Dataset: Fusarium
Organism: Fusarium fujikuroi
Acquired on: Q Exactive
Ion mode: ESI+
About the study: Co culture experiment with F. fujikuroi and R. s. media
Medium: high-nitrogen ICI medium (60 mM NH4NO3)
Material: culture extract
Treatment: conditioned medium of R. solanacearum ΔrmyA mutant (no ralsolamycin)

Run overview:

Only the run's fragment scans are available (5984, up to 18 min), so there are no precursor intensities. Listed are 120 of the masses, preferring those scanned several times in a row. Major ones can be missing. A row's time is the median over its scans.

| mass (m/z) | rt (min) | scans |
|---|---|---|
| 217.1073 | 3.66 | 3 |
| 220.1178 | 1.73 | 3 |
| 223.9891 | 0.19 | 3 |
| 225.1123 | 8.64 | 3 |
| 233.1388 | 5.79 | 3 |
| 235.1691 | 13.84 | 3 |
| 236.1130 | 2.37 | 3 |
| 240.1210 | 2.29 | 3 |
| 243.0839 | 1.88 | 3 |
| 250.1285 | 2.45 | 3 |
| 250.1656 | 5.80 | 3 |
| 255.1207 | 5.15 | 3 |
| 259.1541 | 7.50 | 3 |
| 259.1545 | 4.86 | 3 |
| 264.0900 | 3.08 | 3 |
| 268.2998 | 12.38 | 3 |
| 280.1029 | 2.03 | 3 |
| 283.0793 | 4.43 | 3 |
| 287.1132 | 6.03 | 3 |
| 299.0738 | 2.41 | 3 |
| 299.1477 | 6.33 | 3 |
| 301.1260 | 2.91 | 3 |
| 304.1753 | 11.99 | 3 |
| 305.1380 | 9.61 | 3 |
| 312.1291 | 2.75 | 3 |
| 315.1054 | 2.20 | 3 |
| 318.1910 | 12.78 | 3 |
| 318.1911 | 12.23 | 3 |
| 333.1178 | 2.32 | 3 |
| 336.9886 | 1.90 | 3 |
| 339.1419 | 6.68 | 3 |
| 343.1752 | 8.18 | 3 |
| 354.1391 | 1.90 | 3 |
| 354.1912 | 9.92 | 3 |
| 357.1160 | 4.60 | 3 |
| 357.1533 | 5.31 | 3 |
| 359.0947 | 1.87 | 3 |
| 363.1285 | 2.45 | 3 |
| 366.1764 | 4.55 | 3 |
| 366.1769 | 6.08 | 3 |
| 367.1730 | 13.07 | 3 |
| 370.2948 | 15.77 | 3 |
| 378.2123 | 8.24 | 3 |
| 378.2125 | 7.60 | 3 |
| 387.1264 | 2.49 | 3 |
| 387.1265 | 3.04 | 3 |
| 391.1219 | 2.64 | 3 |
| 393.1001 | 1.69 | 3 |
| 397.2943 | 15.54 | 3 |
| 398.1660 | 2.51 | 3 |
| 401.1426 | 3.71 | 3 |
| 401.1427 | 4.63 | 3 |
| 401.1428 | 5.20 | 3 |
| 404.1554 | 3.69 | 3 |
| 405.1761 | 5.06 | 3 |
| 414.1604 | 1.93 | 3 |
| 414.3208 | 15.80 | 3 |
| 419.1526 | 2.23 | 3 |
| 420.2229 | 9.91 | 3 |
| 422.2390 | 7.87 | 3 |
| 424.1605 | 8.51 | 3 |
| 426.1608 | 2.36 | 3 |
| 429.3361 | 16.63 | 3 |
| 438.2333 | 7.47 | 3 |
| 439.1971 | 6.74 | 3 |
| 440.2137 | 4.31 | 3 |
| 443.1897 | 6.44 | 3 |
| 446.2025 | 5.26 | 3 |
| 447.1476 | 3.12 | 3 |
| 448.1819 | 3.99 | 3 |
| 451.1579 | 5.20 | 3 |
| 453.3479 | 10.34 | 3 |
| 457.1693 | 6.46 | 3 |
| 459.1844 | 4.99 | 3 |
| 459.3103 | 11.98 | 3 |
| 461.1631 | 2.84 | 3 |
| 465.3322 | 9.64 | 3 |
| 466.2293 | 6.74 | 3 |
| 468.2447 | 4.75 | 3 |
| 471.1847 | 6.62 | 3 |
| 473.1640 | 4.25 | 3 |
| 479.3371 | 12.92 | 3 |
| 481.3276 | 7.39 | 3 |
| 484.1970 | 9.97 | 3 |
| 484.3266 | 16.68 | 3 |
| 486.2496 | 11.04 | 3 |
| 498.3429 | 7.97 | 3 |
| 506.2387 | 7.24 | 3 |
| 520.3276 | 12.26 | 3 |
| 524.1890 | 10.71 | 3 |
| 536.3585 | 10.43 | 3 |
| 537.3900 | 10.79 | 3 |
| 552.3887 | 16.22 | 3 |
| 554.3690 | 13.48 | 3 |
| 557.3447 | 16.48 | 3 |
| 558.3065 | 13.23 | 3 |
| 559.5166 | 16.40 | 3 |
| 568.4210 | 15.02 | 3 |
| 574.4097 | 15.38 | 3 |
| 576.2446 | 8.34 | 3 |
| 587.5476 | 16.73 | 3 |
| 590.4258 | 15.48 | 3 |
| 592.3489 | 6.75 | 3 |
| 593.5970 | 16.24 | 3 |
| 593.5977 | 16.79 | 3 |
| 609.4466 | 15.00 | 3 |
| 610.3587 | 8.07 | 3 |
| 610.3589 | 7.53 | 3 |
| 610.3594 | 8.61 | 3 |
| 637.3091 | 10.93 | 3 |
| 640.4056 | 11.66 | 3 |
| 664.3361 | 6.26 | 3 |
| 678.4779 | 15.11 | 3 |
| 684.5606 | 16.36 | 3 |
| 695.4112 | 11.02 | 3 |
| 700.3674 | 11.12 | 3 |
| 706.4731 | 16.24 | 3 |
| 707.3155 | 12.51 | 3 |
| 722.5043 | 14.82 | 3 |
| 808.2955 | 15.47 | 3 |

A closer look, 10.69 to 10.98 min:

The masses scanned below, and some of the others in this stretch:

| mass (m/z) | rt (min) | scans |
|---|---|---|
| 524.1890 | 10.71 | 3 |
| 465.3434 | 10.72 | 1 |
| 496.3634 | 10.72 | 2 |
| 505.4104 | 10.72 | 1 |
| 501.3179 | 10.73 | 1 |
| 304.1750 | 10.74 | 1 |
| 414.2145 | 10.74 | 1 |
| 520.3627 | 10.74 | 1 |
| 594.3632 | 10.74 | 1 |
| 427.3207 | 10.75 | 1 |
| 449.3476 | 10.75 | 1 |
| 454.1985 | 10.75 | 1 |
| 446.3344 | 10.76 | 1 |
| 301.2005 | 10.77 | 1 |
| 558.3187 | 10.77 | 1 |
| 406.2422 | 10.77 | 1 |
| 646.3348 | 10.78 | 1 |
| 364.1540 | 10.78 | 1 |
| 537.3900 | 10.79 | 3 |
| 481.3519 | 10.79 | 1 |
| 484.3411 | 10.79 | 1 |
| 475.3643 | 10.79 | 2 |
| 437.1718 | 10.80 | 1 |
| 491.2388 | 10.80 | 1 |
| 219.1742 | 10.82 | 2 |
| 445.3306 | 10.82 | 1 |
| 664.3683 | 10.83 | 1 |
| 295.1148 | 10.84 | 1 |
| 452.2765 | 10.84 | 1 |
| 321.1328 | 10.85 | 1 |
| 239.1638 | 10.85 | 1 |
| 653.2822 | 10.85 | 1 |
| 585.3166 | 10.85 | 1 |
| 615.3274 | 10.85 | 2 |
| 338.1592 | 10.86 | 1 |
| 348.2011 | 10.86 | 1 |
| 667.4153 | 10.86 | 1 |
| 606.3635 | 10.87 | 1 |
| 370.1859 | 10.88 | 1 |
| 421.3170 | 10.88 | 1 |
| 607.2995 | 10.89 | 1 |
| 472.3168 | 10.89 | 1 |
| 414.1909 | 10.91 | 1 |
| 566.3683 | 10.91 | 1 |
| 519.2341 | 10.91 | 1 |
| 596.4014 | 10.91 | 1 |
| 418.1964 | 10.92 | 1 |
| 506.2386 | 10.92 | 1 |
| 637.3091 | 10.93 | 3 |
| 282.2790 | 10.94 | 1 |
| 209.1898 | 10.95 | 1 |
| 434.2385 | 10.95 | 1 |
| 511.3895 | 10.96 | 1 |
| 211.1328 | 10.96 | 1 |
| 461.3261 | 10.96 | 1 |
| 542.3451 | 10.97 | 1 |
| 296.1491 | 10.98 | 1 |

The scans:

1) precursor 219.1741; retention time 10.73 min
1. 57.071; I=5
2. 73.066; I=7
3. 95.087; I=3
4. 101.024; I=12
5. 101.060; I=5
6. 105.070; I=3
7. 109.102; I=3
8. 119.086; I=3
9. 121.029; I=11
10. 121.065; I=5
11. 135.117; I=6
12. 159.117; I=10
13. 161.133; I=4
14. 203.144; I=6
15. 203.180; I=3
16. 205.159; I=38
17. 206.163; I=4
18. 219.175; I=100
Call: Composition C15H23O+; not identified further. Estimated probability 1.00.
Fragment ions:
57.071 C4H9+ (loss of C11H14O)
73.066 C4H9O+ (loss of C11H14)
95.087 C7H11+ (loss of C8H12O)
105.070 C8H9+ (loss of C7H14O)
109.102 C8H13+ (loss of C7H10O)
119.086 C9H11+ (loss of C6H12O)
121.065 C8H9O+ (loss of C7H14)
135.117 C10H15+ (loss of C5H8O)
159.117 C12H15+ (loss of C3H8O)
161.133 C12H17+ (loss of C3H6O)
203.144 C14H19O+ (loss of CH4)
205.159 C14H21O+ (loss of CH2)
219.175 C15H23O+ precursor
Possible structures for C15H24O2 [M+H-H2O]+ (probability):
2,6-di-tert-butyl-4-methoxyphenol, COc1cc(C(C)(C)C)c(O)c(C(C)(C)C)c1 12%
3,5-Di-tert-butyl-4-hydroxybenzyl alcohol, CC(C)(C)c1cc(CO)cc(C(C)(C)C)c1O 10%
none of these 78%

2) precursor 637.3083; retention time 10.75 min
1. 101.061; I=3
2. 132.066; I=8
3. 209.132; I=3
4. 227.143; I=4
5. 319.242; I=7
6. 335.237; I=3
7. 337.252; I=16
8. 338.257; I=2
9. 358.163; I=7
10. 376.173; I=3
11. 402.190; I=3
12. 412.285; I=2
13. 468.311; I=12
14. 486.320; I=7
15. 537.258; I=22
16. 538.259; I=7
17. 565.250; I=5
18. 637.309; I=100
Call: C33H46N2NaO9+; most likely C33H46N2O9 as [M+Na]+. No structure assigned. A better scan would help confirm this. Estimated probability 0.81.
Fragment ions:
101.061 C5H9O2+
132.066 C5H10NO3+
227.143 C16H19O+
358.163 C18H25NNaO5+
376.173 C18H27NNaO6+
537.258 C28H38N2NaO7+ (loss of C5H8O2)
637.309 C33H46N2NaO9+ precursor

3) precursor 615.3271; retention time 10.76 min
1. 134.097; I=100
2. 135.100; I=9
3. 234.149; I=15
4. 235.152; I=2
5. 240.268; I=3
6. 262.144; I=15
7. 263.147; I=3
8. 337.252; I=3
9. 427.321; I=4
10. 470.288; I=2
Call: Elutes with scan 2, and together they fit one molecule, C33H46N2O9, as [M+Na]+ there and [M+H]+ here. That would make the ion C33H47N2O9+.
Fragment ions:
134.097 C9H12N+
234.149 C14H20NO2+
262.144 C15H20NO3+

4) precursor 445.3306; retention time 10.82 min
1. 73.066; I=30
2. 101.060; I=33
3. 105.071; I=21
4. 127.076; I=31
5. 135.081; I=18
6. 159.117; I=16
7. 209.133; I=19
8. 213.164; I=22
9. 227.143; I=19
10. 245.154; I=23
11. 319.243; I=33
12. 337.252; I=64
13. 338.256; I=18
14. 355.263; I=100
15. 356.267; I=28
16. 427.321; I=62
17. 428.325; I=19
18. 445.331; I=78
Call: Ion formula probably C28H45O4+. Estimated probability 0.89. Class: Steroids and steroid derivatives.
Fragment ions:
73.066 C4H9O+
101.060 C5H9O2+
105.071 C8H9+
127.076 C7H11O2+
135.081 C9H11O+
159.117 C12H15+
209.133 C16H17+
213.164 C16H21+
227.143 C16H19O+
245.154 C16H21O2+
355.263 C24H35O2+ (loss of C4H10O2)
427.321 C28H43O3+ (loss of H2O)
445.331 C28H45O4+ precursor
Possible structures for C28H48O6 [M+H-2H2O]+ (probability):
CCC(O)COC(=O)CCC(C)C1CCC2C3C(O)CC4CC(O)CCC4(C)C3CC(O)C12C 7%
CC(O)C(C)OC(=O)CCC(C)C1CCC2C3C(O)CC4CC(O)CCC4(C)C3CC(O)C12C 7%
CCC(CO)OC(=O)CCC(C)C1CCC2C3C(O)CC4CC(O)CCC4(C)C3CC(O)C12C 5%
none of these 81%

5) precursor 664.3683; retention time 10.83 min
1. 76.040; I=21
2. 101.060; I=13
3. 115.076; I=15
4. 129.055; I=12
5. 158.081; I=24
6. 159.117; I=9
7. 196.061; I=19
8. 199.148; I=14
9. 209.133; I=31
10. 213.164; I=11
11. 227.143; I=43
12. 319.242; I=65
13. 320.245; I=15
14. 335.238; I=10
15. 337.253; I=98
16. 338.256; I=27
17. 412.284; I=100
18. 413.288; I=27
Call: By mass alone: 159.117 C12H15+, 101.060 C5H9O2+, 76.040 C2H6NO2+. Tentative formulas, best first: C35H54NO11+, score 0.37. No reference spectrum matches.

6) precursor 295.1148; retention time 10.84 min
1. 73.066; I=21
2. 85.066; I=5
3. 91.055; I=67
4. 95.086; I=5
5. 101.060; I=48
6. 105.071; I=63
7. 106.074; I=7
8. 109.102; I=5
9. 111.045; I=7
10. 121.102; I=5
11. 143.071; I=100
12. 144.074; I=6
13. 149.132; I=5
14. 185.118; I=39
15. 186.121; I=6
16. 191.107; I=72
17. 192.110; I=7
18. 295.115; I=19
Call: C13H20NaO6+; most likely C13H20O6 as [M+Na]+. No structure assigned. Estimated probability 0.80.
Fragment ions:
73.066 C4H9O+
85.066 C5H9O+
91.055 C7H7+
95.086 C7H11+
101.060 C5H9O2+ (loss of C8H11NaO4)
105.071 C8H9+ (loss of C5H11NaO6)
109.102 C8H13+ (loss of C5H7NaO6)
111.045 C6H7O2+ (loss of C7H13NaO4)
121.102 C9H13+ (loss of C4H7NaO6)
149.132 C11H17+ (loss of C2H3NaO6)
185.118 C10H17O3+ (loss of C3H3NaO3)
191.107 C12H15O2+
295.115 C13H20NaO6+ precursor

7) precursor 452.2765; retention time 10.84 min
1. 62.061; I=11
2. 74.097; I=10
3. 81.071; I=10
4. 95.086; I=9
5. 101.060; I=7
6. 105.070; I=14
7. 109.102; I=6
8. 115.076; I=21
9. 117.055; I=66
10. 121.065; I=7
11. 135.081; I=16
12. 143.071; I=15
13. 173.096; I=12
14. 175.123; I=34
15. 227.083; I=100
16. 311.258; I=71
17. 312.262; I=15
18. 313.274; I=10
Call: LPE 16:1, C21H42NO7P, [M+H]+; lysophosphatidylethanolamine by its class-specific fragments.
Fragment ions:
62.061 C2H8NO+
74.097 C4H12N+
81.071 C6H9+
95.086 C7H11+
101.060 C5H9O2+
105.070 C8H9+
109.102 C8H13+
115.076 C6H11O2+
117.055 C5H9O3+
121.065 C8H9O+
135.081 C9H11O+
173.096 C12H13O+
227.083 C11H16O3P+
311.258 C19H35O3+ (loss of C2H8NO4P)
313.274 C19H37O3+ (loss of C2H6NO4P)

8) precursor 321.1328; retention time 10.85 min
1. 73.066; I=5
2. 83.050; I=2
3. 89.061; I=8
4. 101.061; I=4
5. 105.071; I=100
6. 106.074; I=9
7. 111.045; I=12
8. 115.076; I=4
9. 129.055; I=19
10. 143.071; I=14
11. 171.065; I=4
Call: C17H21O6+; most likely C17H20O6 as [M+H]+. No structure assigned. Estimated probability 0.77.
Fragment ions:
73.066 C4H9O+
89.061 C4H9O2+
105.071 C8H9+
111.045 C6H7O2+
115.076 C6H11O2+
129.055 C6H9O3+ (loss of C11H12O3)

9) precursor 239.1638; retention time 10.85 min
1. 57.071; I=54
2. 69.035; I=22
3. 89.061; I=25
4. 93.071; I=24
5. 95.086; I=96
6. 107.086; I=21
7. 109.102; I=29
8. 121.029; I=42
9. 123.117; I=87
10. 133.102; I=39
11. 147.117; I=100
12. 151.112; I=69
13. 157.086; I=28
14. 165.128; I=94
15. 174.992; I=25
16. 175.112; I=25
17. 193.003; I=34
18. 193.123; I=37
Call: C14H23O3+; most likely C14H22O3 as [M+H]+. No structure assigned. Estimated probability 0.95.
Fragment ions:
57.071 C4H9+ (loss of C10H14O3)
69.035 C4H5O+ (loss of C10H18O2)
93.071 C7H9+ (loss of C7H14O3)
95.086 C7H11+ (loss of C7H12O3)
107.086 C8H11+ (loss of C6H12O3)
109.102 C8H13+ (loss of C6H10O3)
121.029 C7H5O2+
123.117 C9H15+ (loss of C5H8O3)
133.102 C10H13+ (loss of C4H10O3)
147.117 C11H15+ (loss of C3H8O3)
151.112 C10H15O+ (loss of C4H8O2)
157.086 C8H13O3+ (loss of C6H10)
165.128 C11H17O+ (loss of C3H6O2)
175.112 C12H15O+
193.123 C12H17O2+ (loss of C2H6O)

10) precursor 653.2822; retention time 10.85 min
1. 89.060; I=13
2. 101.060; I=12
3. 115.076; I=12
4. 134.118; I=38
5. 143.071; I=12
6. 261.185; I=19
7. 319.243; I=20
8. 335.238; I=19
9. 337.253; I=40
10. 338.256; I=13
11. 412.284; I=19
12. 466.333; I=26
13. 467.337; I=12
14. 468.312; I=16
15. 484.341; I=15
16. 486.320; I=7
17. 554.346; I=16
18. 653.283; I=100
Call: By mass alone: 134.118 C6H16NO2+, 101.060 C5H9O2+, 89.060 C4H9O2+. Often a marker: 89.060 (polyethylene glycol unit); isomers are possible. No confident formula. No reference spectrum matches.

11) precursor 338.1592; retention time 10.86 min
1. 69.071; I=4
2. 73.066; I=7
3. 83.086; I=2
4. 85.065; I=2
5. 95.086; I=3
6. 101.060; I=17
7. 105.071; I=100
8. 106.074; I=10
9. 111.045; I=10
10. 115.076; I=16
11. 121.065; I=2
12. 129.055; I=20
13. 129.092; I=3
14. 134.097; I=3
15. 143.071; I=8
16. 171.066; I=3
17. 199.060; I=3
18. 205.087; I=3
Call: Elutes with scan 8, and the two masses fit one molecule, C17H20O6, as [M+H]+ there and [M+NH4]+ here. That would make the ion C17H24NO6+.
Fragment ions:
73.066 C4H9O+
101.060 C5H9O2+
105.071 C8H9+
111.045 C6H7O2+
115.076 C6H11O2+
129.055 C6H9O3+

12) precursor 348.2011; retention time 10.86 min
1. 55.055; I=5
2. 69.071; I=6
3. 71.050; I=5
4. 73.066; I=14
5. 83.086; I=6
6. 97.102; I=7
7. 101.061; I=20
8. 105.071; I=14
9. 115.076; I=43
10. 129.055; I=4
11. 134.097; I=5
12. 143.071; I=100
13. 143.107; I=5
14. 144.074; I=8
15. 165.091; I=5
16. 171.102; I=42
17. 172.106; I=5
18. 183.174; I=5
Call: C16H30NO7+; most likely C16H26O7 as [M+NH4]+. No structure assigned. Estimated probability 0.89.
Fragment ions:
55.055 C4H7+
69.071 C5H9+
71.050 C4H7O+
73.066 C4H9O+
83.086 C6H11+
97.102 C7H13+
101.061 C5H9O2+
105.071 C8H9+
115.076 C6H11O2+
129.055 C6H9O3+
143.107 C8H15O2+
165.091 C10H13O2+
171.102 C9H15O3+ (loss of C7H15NO4)
183.174 C12H23O+ (loss of C4H7NO6)

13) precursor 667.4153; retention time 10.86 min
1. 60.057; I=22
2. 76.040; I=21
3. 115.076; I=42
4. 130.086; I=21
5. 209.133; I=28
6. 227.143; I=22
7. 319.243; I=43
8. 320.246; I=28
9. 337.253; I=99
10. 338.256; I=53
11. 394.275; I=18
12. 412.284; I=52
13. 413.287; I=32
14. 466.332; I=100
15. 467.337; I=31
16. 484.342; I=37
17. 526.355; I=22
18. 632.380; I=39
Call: C35H59N2O10+; most likely C35H55NO10 as [M+NH4]+. No structure assigned. Estimated probability 0.94. Class: Steroids and steroid derivatives.
Fragment ions:
76.040 C2H6NO2+
115.076 C6H11O2+
130.086 C6H12NO2+
209.133 C16H17+
227.143 C16H19O+
319.243 C24H31+
320.246 C16H34NO5+
337.253 C24H33O+
338.256 C16H36NO6+
394.275 C23H38O5+•
413.287 C18H41N2O8+
466.332 C27H46O6+•
526.355 C32H48NO5+
632.380 C35H54NO9+ (loss of H2O + NH3)

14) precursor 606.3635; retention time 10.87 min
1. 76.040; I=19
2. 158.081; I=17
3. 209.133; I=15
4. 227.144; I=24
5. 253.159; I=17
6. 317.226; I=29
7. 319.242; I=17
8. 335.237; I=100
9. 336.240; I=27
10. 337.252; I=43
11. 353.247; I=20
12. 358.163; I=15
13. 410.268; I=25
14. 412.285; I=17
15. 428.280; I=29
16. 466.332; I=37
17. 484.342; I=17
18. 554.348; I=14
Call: C33H52NO9+; most likely C33H51NO9 as [M+H]+. No structure assigned. Estimated probability 0.86. Class: Steroids and steroid derivatives.
Fragment ions:
76.040 C2H6NO2+
158.081 C7H12NO3+
209.133 C16H17+
227.144 C16H19O+
253.159 C18H21O+
317.226 C24H29+
319.242 C24H31+
335.237 C24H31O+
337.252 C24H33O+
353.247 C24H33O2+
358.163 C17H26O8+•
412.285 C26H38NO3+ (loss of C7H14O6)
428.280 C26H38NO4+ (loss of C7H14O5)
466.332 C30H44NO3+ (loss of C3H8O6)
484.342 C30H46NO4+ (loss of C3H6O5)

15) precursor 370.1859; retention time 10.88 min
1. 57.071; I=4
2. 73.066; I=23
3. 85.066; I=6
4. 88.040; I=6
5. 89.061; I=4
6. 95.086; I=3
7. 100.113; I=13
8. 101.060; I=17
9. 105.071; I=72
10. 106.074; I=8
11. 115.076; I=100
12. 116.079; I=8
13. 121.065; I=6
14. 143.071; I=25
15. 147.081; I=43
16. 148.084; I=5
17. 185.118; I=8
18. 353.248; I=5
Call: Ion formula probably C16H29NNaO7+. Another ion of the same compound would help confirm this. Estimated probability 0.85.
Fragment ions:
73.066 C4H9O+
85.066 C5H9O+
88.040 C3H6NO2+
100.113 C6H14N+
101.060 C5H9O2+
105.071 C8H9+
115.076 C6H11O2+
121.065 C8H9O+
147.081 C10H11O+
185.118 C10H17O3+ (loss of C6H12NNaO4)

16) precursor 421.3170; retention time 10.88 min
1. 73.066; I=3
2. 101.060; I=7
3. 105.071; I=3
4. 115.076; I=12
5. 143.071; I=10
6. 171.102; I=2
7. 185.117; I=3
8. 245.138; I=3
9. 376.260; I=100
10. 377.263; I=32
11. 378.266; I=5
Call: Losses from the precursor: C2H7N to 376.260. By mass alone: 101.060 C5H9O2+. No confident formula. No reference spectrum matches.

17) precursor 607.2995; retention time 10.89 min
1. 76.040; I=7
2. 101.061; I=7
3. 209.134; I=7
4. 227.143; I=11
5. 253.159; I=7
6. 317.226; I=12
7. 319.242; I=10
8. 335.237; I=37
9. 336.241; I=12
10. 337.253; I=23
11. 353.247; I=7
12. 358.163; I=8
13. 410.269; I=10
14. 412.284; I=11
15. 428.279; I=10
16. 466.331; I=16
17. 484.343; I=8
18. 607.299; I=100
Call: By mass alone: 101.061 C5H9O2+, 76.040 C2H6NO2+. No confident formula. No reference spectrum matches.

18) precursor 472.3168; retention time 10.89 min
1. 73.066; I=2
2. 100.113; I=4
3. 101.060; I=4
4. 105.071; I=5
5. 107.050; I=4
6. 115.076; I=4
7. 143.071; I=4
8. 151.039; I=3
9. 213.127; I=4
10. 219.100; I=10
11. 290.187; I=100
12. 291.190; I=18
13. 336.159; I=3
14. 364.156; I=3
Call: Tentative formulas, best first: C27H42N3O4+, score 0.10. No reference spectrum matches.

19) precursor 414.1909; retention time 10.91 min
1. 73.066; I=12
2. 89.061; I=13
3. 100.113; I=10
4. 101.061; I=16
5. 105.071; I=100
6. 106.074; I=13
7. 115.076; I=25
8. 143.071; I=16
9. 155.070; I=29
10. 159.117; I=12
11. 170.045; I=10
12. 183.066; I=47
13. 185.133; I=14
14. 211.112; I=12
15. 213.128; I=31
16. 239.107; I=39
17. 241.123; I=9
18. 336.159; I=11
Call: C23H28NO6+; most likely C23H27NO6 as [M+H]+. No structure assigned. Estimated probability 0.83.
Fragment ions:
73.066 C4H9O+
100.113 C6H14N+
101.061 C5H9O2+
105.071 C8H9+
115.076 C6H11O2+
155.070 C8H11O3+
159.117 C12H15+
170.045 C7H8NO4+
183.066 C9H11O4+
185.133 C14H17+
211.112 C15H15O+
213.128 C15H17O+
239.107 C16H15O2+ (loss of C7H13NO4)
241.123 C16H17O2+ (loss of C7H11NO4)
336.159 C21H22NO3+ (loss of C2H6O3)

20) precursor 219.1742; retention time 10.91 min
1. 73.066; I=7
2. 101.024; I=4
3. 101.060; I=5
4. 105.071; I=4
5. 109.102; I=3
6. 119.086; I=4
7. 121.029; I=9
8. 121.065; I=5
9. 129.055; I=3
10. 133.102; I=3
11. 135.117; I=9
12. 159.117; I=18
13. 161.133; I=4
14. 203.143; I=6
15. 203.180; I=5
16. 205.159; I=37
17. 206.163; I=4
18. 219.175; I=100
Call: Composition C15H23O+; not identified further. Estimated probability 1.00.
Fragment ions:
73.066 C4H9O+ (loss of C11H14)
105.071 C8H9+ (loss of C7H14O)
109.102 C8H13+ (loss of C7H10O)
119.086 C9H11+ (loss of C6H12O)
121.065 C8H9O+ (loss of C7H14)
133.102 C10H13+ (loss of C5H10O)
135.117 C10H15+ (loss of C5H8O)
159.117 C12H15+ (loss of C3H8O)
161.133 C12H17+ (loss of C3H6O)
203.143 C14H19O+ (loss of CH4)
205.159 C14H21O+ (loss of CH2)
219.175 C15H23O+ precursor
Possible structures for C15H24O2 [M+H-H2O]+ (probability):
2,6-di-tert-butyl-4-methoxyphenol, COc1cc(C(C)(C)C)c(O)c(C(C)(C)C)c1 12%
3,5-Di-tert-butyl-4-hydroxybenzyl alcohol, CC(C)(C)c1cc(CO)cc(C(C)(C)C)c1O 10%
none of these 78%

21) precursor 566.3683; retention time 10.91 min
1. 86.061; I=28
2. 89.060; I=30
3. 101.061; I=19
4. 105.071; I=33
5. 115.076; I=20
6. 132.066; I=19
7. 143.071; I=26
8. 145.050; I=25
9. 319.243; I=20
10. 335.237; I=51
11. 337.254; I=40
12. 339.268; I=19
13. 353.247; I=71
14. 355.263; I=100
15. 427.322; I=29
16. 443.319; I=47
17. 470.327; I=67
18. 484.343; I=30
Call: Ion formula probably C31H52NO8+. Estimated probability 0.74.
Fragment ions:
101.061 C5H9O2+
105.071 C8H9+
115.076 C6H11O2+
145.050 C6H9O4+
339.268 C24H35O+
355.263 C24H35O2+
427.322 C28H43O3+ (loss of C3H9NO5)
443.319 C28H43O4+ (loss of C3H9NO4)
470.327 C29H44NO4+
484.343 C30H46NO4+

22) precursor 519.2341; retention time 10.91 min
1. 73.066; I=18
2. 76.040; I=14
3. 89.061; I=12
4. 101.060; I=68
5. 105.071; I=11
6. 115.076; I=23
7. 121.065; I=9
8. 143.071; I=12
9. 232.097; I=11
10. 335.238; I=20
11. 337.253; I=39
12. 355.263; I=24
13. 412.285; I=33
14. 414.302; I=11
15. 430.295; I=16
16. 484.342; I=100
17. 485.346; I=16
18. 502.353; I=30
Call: Ion formula probably C26H35N2O9+. Another ion of the same compound would help confirm this. Estimated probability 0.74.
Fragment ions:
73.066 C4H9O+
76.040 C2H6NO2+
89.061 C4H9O2+
101.060 C5H9O2+
105.071 C8H9+
115.076 C6H11O2+
121.065 C8H9O+
232.097 C13H14NO3+
335.238 C24H31O+ (loss of C2H4N2O8)
337.253 C24H33O+ (loss of C2H2N2O8)
355.263 C24H35O2+ (loss of C2N2O7)

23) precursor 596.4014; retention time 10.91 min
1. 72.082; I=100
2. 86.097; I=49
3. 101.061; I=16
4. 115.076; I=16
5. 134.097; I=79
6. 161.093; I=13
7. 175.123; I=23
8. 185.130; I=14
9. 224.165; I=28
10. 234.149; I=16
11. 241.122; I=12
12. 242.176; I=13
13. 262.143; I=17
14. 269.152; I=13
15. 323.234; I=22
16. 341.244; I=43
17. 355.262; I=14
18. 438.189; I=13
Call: C30H54N5O7+; most likely C30H53N5O7 as [M+H]+. No structure assigned. Estimated probability 0.84.
Fragment ions:
72.082 C4H10N+
86.097 C5H12N+
101.061 C5H9O2+
115.076 C6H11O2+
134.097 C9H12N+
161.093 C6H13N2O3+
175.123 C11H15N2+
185.130 C9H17N2O2+
224.165 C13H22NO2+
234.149 C14H20NO2+
241.122 C14H15N3O+•
242.176 C13H24NO3+
269.152 C13H21N2O4+
323.234 C18H31N2O3+
341.244 C18H33N2O4+
355.262 C19H35N2O4+
Possible structures for C30H53N5O7 [M+H]+ (probability):
CCCCCCCCC1CC(=O)NCC(=O)NC(C(C)C)C(=O)NC(CC(C)C)C(=O)NC(C)C(=O)NC(C)C(=O)O1 (in silico) 7%
emericellamide D, CCCCCCC(C)C1CC(=O)NCC(=O)NC(C(C)C)C(=O)NC(CC(C)C)C(=O)NC(C)C(=O)NC(C)C(=O)O1 4%
emericellamide C, CCCCCCCC1OC(=O)C(C)NC(=O)C(C)NC(=O)C(CC(C)C)NC(=O)C(C(C)C)NC(=O)CNC(=O)C1C 3%
none of these 86%

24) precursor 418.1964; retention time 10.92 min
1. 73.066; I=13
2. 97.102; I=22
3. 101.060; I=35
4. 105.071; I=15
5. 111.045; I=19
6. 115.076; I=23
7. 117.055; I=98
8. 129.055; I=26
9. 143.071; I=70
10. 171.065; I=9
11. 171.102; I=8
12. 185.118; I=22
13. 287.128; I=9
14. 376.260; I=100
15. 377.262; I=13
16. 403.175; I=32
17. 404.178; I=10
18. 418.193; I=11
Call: Ion formula probably C21H28N3O6+. Estimated probability 0.56.
Fragment ions:
73.066 C4H9O+
97.102 C7H13+
101.060 C5H9O2+
105.071 C8H9+
111.045 C6H7O2+
115.076 C6H11O2+
117.055 C5H9O3+
129.055 C6H9O3+
171.065 C8H11O4+
171.102 C9H15O3+
185.118 C10H17O3+
287.128 C17H19O4+ (loss of C4H9N3O2)
403.175 C20H25N3O6+•

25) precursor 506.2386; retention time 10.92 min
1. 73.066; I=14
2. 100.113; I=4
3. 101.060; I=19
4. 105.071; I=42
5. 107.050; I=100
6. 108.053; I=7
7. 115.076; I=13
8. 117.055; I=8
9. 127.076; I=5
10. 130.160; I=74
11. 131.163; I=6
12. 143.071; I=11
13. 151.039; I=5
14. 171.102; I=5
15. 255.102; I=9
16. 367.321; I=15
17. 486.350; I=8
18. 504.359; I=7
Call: Ion formula probably C26H36NO9+. Estimated probability 0.54.
Fragment ions:
73.066 C4H9O+
100.113 C6H14N+
101.060 C5H9O2+
105.071 C8H9+
107.050 C7H7O+
115.076 C6H11O2+
117.055 C5H9O3+
127.076 C7H11O2+
130.160 C8H20N+
151.039 C8H7O3+
171.102 C9H15O3+
255.102 C16H15O3+

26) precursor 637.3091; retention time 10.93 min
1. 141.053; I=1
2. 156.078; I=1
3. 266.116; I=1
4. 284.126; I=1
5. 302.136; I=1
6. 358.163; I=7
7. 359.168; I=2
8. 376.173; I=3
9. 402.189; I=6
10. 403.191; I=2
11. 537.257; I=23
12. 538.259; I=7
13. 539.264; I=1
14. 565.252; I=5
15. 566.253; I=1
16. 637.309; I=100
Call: C33H46N2NaO9+; most likely C33H46N2O9 as [M+Na]+. No structure assigned. Estimated probability 0.90.
Fragment ions:
141.053 C5H10NaO3+
156.078 C9H11NNa+
266.116 C15H17NNaO2+
284.126 C15H19NNaO3+
358.163 C18H25NNaO5+
376.173 C18H27NNaO6+
402.189 C20H29NNaO6+
537.257 C28H38N2NaO7+ (loss of C5H8O2)
565.252 C29H38N2NaO8+ (loss of C4H8O)
637.309 C33H46N2NaO9+ precursor

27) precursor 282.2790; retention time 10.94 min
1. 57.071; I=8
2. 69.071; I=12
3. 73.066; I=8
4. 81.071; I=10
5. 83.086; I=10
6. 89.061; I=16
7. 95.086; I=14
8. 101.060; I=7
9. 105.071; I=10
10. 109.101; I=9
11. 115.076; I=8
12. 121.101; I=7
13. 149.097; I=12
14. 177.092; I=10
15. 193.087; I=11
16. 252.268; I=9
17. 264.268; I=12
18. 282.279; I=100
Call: Composition C18H36NO+; not identified further. Estimated probability 0.90.
Fragment ions:
57.071 C4H9+
69.071 C5H9+
73.066 C4H9O+
81.071 C6H9+
83.086 C6H11+ (loss of C12H25NO)
95.086 C7H11+ (loss of C11H25NO)
105.071 C8H9+
109.101 C8H13+ (loss of C10H23NO)
121.101 C9H13+
252.268 C17H34N+ (loss of CH2O)
264.268 C18H34N+ (loss of H2O)
282.279 C18H36NO+ precursor

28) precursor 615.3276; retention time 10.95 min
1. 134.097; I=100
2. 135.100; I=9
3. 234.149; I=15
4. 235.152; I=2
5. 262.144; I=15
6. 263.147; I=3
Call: Comes out with scan 2, and the two masses fit one molecule, C33H46N2O9, as [M+Na]+ there and [M+H]+ here. The ion is then C33H47N2O9+.
Fragment ions:
134.097 C9H12N+
234.149 C14H20NO2+
262.144 C15H20NO3+

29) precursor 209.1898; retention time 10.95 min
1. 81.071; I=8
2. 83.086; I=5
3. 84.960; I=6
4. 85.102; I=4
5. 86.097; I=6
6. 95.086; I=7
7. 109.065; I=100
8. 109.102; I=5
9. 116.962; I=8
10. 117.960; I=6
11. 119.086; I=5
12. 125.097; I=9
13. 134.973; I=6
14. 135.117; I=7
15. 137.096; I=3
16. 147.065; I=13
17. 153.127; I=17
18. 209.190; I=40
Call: Composition C14H25O+; not identified further. Estimated probability 1.00.
Fragment ions:
81.071 C6H9+ (loss of C8H16O)
83.086 C6H11+ (loss of C8H14O)
85.102 C6H13+ (loss of C8H12O)
95.086 C7H11+ (loss of C7H14O)
109.065 C7H9O+ (loss of C7H16)
109.102 C8H13+ (loss of C6H12O)
125.097 C8H13O+ (loss of C6H12)
135.117 C10H15+ (loss of C4H10O)
153.127 C10H17O+ (loss of C4H8)
209.190 C14H25O+ precursor

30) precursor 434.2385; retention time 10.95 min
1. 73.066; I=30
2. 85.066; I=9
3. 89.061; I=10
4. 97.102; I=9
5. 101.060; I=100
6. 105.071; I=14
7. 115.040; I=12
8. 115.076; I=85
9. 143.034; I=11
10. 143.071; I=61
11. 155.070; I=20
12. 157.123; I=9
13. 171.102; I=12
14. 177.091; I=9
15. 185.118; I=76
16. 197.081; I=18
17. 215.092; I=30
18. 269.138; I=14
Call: Tentative formulas, best first: C20H36NO9+, score 0.58. If right, neutral C20H32O9, [M+NH4]+. Under C20H36NO9+: assigned ions: 269.138 C14H21O5+, 215.092 C10H15O5+, 197.081 C10H13O4+, 185.118 C10H17O3+, 177.091 C11H13O2+, 171.102 C9H15O3+, 157.123 C9H17O2+, 155.070 C8H11O3+, 143.034 C6H7O4+, 115.076 C6H11O2+, 115.040 C5H7O3+, 105.071 C8H9+, 101.060 C5H9O2+, 97.102 C7H13+, 89.061 C4H9O2+, 85.066 C5H9O+, 73.066 C4H9O+. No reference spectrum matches.

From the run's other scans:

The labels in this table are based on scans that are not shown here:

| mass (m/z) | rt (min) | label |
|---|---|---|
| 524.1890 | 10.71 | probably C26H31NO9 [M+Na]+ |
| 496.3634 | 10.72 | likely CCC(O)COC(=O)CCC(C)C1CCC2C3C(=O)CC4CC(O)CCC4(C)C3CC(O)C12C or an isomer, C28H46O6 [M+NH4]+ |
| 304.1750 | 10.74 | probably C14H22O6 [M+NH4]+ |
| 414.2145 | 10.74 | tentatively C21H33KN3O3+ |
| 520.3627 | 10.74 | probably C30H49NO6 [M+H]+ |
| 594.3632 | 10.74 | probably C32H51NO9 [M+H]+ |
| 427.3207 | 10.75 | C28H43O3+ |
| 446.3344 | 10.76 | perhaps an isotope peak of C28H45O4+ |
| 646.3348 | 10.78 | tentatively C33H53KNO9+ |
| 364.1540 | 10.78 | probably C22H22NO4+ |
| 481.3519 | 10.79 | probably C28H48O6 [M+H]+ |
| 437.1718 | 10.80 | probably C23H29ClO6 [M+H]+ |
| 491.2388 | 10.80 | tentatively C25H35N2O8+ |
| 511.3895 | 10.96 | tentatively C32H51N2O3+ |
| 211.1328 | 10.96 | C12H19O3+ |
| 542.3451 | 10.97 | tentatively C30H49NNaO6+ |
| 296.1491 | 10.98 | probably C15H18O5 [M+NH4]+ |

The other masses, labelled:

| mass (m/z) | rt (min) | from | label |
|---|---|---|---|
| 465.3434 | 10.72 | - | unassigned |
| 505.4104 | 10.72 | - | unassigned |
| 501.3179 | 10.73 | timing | probably [M+Na]+ of the molecule that gives 496.3634 (C28H46O6) |
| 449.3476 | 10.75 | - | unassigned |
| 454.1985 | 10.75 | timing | probably [M+NH4]+ of the molecule that gives 437.1718 (C23H29ClO6) |
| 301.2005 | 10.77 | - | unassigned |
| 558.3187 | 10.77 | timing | probably [M+K]+ of the molecule that gives 520.3627 (C30H49NO6) |
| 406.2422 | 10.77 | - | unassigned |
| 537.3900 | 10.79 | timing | probably [M+NH4]+ of the molecule that gives 520.3627 (C30H49NO6) |
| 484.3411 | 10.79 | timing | probably [M+H-2H2O]+ of the molecule that gives 520.3627 (C30H49NO6) |
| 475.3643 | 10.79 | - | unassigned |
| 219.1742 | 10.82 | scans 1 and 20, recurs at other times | C15H23O+ (perhaps background, or a peak's tail) |
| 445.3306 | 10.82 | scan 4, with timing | probably [M+H-2H2O]+ of the molecule that gives 481.3519 (C28H48O6) |
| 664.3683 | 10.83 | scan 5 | unassigned |
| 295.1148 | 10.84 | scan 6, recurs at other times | probably C13H20O6 [M+Na]+ (perhaps background, or a peak's tail) |
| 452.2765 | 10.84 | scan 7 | LPE 16:1, C21H42NO7P [M+H]+ |
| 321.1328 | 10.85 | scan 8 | probably C17H20O6 [M+H]+ |
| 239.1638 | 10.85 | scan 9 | probably C14H22O3 [M+H]+ |
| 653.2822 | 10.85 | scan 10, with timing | probably [M+K]+ of the molecule that gives 615.3274 (C33H46N2O9) |
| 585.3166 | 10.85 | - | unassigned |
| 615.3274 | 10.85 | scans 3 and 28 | probably C33H46N2O9 [M+H]+ |
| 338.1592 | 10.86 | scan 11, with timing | probably [M+NH4]+ of the molecule that gives 321.1328 (C17H20O6) |
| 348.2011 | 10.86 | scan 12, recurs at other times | probably C16H26O7 [M+NH4]+ (perhaps background, or a peak's tail) |
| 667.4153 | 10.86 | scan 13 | probably C35H55NO10 [M+NH4]+ |
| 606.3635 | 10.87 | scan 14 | probably C33H51NO9 [M+H]+ |
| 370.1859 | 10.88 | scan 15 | tentatively C16H29NNaO7+ |
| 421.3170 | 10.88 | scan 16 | unassigned |
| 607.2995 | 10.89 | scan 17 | unassigned |
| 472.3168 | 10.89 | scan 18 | unassigned |
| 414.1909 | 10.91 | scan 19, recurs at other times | probably C23H27NO6 [M+H]+ (perhaps background, or a peak's tail) |
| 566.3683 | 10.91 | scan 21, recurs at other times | tentatively C31H52NO8+ (perhaps background, or a peak's tail) |
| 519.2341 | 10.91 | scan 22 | tentatively C26H35N2O9+ |
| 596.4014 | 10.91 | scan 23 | probably C30H53N5O7 [M+H]+ |
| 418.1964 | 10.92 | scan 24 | tentatively C21H28N3O6+ |
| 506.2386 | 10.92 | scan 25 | tentatively C26H36NO9+ |
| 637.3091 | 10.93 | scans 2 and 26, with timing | probably [M+Na]+ of the molecule that gives 615.3274 (C33H46N2O9) |
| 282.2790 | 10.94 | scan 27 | C18H36NO+ |
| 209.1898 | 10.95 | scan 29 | C14H25O+ |
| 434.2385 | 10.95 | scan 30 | unassigned |
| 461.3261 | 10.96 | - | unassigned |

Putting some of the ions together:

- At 10.72 min, 2 masses probably come from one molecule, likely CCC(O)COC(=O)CCC(C)C1CCC2C3C(=O)CC4CC(O)CCC4(C)C3CC(O)C12C or an isomer (C28H46O6): 496.3634 [M+NH4]+ and 501.3179 [M+Na]+.
- At 10.74 min, 4 masses probably come from one molecule, C30H49NO6: 520.3627 [M+H]+, 537.3900 [M+NH4]+, 558.3187 [M+K]+ and 484.3411 [M+H-2H2O]+.
- At 10.79 min, 2 masses probably come from one molecule, C28H48O6: 481.3519 [M+H]+ and 445.3306 [M+H-2H2O]+.
- At 10.80 min, 2 masses probably come from one molecule, C23H29ClO6: 437.1718 [M+H]+ and 454.1985 [M+NH4]+.
- At 10.85 min, 2 masses probably come from one molecule, C17H20O6: 321.1328 [M+H]+ and 338.1592 [M+NH4]+.
- At 10.85 min, 3 masses probably come from one molecule, C33H46N2O9: 615.3274 [M+H]+, 637.3091 [M+Na]+ and 653.2822 [M+K]+.